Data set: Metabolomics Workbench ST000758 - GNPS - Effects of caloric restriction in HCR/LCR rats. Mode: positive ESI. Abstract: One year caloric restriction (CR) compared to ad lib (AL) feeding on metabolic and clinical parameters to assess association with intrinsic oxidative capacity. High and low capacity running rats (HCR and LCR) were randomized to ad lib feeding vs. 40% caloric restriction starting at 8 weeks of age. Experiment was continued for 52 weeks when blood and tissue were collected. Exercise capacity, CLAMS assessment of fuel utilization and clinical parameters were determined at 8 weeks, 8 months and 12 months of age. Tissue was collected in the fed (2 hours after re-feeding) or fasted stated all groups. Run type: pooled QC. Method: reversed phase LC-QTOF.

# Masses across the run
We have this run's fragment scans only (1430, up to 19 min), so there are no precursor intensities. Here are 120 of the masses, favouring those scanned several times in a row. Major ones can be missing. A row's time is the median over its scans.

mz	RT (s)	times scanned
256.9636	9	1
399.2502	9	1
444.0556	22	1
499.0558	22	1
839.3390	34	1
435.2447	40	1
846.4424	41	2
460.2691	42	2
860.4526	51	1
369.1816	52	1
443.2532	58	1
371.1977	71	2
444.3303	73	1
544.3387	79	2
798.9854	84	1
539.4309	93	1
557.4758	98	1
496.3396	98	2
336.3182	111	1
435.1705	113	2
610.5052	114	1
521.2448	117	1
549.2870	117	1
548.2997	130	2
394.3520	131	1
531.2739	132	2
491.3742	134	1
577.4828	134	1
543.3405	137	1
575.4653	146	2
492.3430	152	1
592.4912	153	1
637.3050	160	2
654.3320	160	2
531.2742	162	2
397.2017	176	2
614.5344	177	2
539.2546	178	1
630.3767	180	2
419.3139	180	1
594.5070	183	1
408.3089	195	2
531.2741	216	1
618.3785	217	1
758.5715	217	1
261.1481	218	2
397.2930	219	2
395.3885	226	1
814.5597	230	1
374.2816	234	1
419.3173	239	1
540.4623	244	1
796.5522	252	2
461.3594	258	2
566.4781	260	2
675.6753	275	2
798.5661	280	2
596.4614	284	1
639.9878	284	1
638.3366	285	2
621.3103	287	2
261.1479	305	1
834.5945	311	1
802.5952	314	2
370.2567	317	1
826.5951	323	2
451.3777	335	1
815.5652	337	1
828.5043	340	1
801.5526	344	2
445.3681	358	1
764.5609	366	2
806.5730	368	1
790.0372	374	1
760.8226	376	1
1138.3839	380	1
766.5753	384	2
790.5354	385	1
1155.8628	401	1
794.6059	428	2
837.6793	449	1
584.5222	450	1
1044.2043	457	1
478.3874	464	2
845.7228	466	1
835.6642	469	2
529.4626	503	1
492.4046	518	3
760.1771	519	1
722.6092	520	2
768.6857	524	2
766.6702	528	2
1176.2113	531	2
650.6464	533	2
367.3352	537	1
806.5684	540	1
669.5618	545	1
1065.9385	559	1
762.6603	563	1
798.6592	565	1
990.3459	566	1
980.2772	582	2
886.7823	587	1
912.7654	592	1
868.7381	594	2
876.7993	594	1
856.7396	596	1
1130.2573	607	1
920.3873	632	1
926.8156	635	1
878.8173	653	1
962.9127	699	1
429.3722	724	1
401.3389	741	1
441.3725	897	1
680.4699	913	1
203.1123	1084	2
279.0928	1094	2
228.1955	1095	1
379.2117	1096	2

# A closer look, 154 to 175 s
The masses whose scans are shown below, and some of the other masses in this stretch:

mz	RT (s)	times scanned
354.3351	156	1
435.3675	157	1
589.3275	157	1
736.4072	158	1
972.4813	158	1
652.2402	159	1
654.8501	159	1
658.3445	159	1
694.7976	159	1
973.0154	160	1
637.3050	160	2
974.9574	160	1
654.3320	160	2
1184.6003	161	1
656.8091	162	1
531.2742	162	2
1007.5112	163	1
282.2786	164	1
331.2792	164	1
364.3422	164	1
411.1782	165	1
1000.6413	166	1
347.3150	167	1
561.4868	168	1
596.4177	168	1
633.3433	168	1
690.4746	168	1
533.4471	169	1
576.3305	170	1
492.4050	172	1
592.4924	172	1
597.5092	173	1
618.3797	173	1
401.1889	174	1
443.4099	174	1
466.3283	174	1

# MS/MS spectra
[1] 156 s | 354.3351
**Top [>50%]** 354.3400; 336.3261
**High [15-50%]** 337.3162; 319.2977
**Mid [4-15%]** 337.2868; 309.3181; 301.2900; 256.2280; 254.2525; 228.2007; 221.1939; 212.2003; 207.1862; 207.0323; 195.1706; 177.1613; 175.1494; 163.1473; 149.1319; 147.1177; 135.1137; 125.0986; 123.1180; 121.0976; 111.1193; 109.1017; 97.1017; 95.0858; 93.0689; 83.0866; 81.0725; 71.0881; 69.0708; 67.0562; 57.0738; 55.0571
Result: Neutral losses: H2O to 336.3261, H2O + NH3 to 319.2977. Low-mass fragments fit 149.1319 C11H17+, 147.1177 C11H15+, 123.1180 C9H15+, 109.1017 C8H13+, 97.1017 C7H13+, 95.0858 C7H11+, 83.0866 C6H11+, 69.0708 C5H9+. No formula scored well. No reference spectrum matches.

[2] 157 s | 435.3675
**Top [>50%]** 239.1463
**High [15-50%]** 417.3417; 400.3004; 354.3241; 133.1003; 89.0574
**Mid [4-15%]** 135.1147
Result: Best ion formula, uncertain: C24H51O6+.

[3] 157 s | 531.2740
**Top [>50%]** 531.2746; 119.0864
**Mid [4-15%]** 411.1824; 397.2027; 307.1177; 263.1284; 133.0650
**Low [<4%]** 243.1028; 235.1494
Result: Best ion formula, uncertain: C33H39O6+. This ion alone may not settle the call. (p = 0.62).
Peak formulas, by exact mass: 119.0864: C9H11+ | 133.0650: C9H9O+ | 235.1494: C18H19+ | 263.1284: C15H19O4+ | 307.1177: C16H19O6+ | 397.2027: C24H29O5+ (loss of C9H10O) | 411.1824: C24H27O6+ (loss of C9H12) | 531.2746: C33H39O6+ (precursor)

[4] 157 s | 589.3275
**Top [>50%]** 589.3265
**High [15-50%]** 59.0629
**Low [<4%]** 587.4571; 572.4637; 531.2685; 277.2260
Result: Best ion formula, uncertain: C35H45N2O6+. This ion alone may not settle the call.

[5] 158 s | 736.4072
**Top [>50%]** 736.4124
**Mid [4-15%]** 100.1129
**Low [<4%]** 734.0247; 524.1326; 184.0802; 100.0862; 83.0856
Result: Low-mass fragments fit 100.1129 C6H14N+, 100.0862 C4H10N3+, 83.0856 C6H11+. No formula scored well. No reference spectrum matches.

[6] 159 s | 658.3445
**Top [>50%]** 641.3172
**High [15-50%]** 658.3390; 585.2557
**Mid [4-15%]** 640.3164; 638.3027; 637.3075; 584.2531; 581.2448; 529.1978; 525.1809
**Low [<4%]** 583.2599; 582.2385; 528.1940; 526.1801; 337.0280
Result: Neutral losses: NH3 to 641.3172. Candidate ion formulas, none certain: C36H49N3NaO7+ 0.14; C36H47F3N3O5+ 0.10. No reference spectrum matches.

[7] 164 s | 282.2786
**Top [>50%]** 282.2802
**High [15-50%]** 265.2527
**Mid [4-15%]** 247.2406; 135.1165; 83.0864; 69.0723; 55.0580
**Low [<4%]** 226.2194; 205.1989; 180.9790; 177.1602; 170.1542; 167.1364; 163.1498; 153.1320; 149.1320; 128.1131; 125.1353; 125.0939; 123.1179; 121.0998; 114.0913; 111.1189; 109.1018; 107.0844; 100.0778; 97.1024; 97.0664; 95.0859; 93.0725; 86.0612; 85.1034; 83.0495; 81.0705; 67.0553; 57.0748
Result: Likely formula C18H35NO ([M+H]+, ion C18H36NO+).

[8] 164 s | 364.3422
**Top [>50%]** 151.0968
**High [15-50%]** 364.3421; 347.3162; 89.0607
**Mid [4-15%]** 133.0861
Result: [M+NH4]+ of C20H42O4; probably 2-[2-(2-tetradecoxyethoxy)ethoxy]ethanol, CCCCCCCCCCCCCCOCCOCCOCCO or a near isomer. (p = 0.72).
Peak formulas, by exact mass: 151.0968: C6H15O4+ | 347.3162: C20H43O4+ (loss of NH3) | 364.3421: C20H46NO4+ (precursor)

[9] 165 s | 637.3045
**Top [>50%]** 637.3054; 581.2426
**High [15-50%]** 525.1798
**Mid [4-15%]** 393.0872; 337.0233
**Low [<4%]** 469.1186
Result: Best ion formula, uncertain: C33H51O8P2+. This ion alone may not settle the call. (p = 0.76).
Peak formulas, by exact mass: 337.0233: C11H15O8P2+ | 393.0872: C15H23O8P2+ | 469.1186: C21H27O8P2+ (loss of C12H24) | 525.1798: C25H35O8P2+ (loss of C8H16) | 581.2426: C29H43O8P2+ (loss of C4H8) | 637.3054: C33H51O8P2+ (precursor)

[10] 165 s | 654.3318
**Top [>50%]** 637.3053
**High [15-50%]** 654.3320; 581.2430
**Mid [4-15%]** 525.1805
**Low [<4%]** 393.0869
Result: [M+NH4]+ of C33H50O8P2; best candidate, uncertain: CC(C)(C)c1ccc(OP2(=O)OCC3(CO2)COP(=O)(Oc2ccc(C(C)(C)C)cc2C(C)(C)C)OC3)c(C(C)(C)C)c1. (p = 0.63).
Peak formulas, by exact mass: 525.1805: C25H35O8P2+ (loss of C8H19N) | 581.2430: C29H43O8P2+ (loss of C4H11N) | 637.3053: C33H51O8P2+ (loss of NH3) | 654.3320: C33H54NO8P2+ (precursor)
Candidates for C33H50O8P2 [M+NH4]+, with the chance of each: CC(C)(C)c1ccc(OP2(=O)OCC3(CO2)COP(=O)(Oc2ccc(C(C)(C)C)cc2C(C)(C)C)OC3)c(C(C)(C)C)c1 (63%) | other (37%)

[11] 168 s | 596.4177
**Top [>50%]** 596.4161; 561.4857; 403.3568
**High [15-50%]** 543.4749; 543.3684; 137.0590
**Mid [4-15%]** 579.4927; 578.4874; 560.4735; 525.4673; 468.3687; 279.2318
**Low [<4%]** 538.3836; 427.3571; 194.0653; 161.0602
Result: Likely formula C33H54O8 ([M+NH4]+, ion C33H58NO8+). (p = 0.98).
Peak formulas, by exact mass: 137.0590: C8H9O2+ | 194.0653: C6H12NO6+ | 279.2318: C18H31O2+ | 403.3568: C27H47O2+ (loss of C6H11NO6) | 427.3571: C29H47O2+ (loss of C4H11NO6) | 468.3687: C27H50NO5+ (loss of C6H8O3) | 543.3684: C33H51O6+ (loss of 2 H2O + NH3) | 596.4161: C33H58NO8+ (precursor)

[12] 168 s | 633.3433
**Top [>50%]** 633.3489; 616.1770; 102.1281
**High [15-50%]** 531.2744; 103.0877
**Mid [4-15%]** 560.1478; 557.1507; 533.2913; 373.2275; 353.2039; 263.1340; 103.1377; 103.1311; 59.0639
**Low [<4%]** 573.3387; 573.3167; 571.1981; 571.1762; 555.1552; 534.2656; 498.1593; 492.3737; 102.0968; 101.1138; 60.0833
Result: Low-mass fragments fit 103.0877 C4H11N2O+, 102.1281 C6H16N+. No formula scored well. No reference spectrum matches.

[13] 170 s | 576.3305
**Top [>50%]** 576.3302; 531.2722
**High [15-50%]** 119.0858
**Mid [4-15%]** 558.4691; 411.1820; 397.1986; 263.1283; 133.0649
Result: Neutral losses: C2H7N to 531.2722. Low-mass fragments fit 119.0858 C9H11+. No formula scored well. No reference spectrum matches.

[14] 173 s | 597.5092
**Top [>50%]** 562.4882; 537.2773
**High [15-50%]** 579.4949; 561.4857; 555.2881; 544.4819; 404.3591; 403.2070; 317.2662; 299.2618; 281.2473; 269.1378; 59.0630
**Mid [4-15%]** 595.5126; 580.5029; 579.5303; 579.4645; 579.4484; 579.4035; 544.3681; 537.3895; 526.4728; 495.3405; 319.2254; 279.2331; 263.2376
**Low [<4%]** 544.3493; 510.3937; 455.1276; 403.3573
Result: Best ion formula, uncertain: C36H69O6+. This ion alone may not settle the call.

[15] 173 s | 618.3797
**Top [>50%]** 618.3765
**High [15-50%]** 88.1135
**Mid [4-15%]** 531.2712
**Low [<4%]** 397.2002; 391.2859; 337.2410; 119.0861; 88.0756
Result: Low-mass fragments fit 119.0861 C9H11+, 88.0756 C4H10NO+. No formula scored well. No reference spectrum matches.

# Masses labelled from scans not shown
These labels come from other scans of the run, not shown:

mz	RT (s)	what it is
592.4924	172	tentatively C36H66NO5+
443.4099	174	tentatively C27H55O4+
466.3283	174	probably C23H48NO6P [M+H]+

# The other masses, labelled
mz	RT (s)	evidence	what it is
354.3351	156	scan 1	no label
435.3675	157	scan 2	tentatively C24H51O6+
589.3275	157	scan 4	tentatively C35H45N2O6+
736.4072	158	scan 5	no label
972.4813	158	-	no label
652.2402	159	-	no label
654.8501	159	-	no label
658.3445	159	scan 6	no label
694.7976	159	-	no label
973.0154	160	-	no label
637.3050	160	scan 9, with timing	probably [M+H]+ of the molecule that gives 654.3320 (C33H50O8P2), usually a lab contaminant
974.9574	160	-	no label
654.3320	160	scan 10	tentatively CC(C)(C)c1ccc(OP2(=O)OCC3(CO2)COP(=O)(Oc2ccc(C(C)(C)C)cc2C(C)(C)C)OC3)c(C(C)(C)C)c1, C33H50O8P2 [M+NH4]+, usually a lab contaminant
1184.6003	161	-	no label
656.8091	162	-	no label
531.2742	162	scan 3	tentatively C33H39O6+
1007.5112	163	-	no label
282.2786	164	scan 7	probably C18H35NO [M+H]+
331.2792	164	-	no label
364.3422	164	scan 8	likely 2-[2-(2-tetradecoxyethoxy)ethoxy]ethanol or an isomer, C20H42O4 [M+NH4]+, usually a lab contaminant
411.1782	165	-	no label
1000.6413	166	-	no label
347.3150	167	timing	probably [M+H]+ of the molecule that gives 364.3422 (likely 2-[2-(2-tetradecoxyethoxy)ethoxy]ethanol or an isomer), usually a lab contaminant
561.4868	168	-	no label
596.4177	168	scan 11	probably C33H54O8 [M+NH4]+
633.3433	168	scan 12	no label
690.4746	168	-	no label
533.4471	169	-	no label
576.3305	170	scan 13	no label
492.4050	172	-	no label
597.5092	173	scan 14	tentatively C36H69O6+
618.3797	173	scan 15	no label
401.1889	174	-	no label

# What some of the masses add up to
- At 160 s, 2 masses probably come from one molecule, tentatively CC(C)(C)c1ccc(OP2(=O)OCC3(CO2)COP(=O)(Oc2ccc(C(C)(C)C)cc2C(C)(C)C)OC3)c(C(C)(C)C)c1 (C33H50O8P2), usually a lab contaminant: 654.3320 [M+NH4]+ and 637.3050 [M+H]+.
- At 164 s, 2 masses probably come from one molecule, likely 2-[2-(2-tetradecoxyethoxy)ethoxy]ethanol or an isomer (C20H42O4), usually a lab contaminant: 364.3422 [M+NH4]+ and 347.3150 [M+H]+.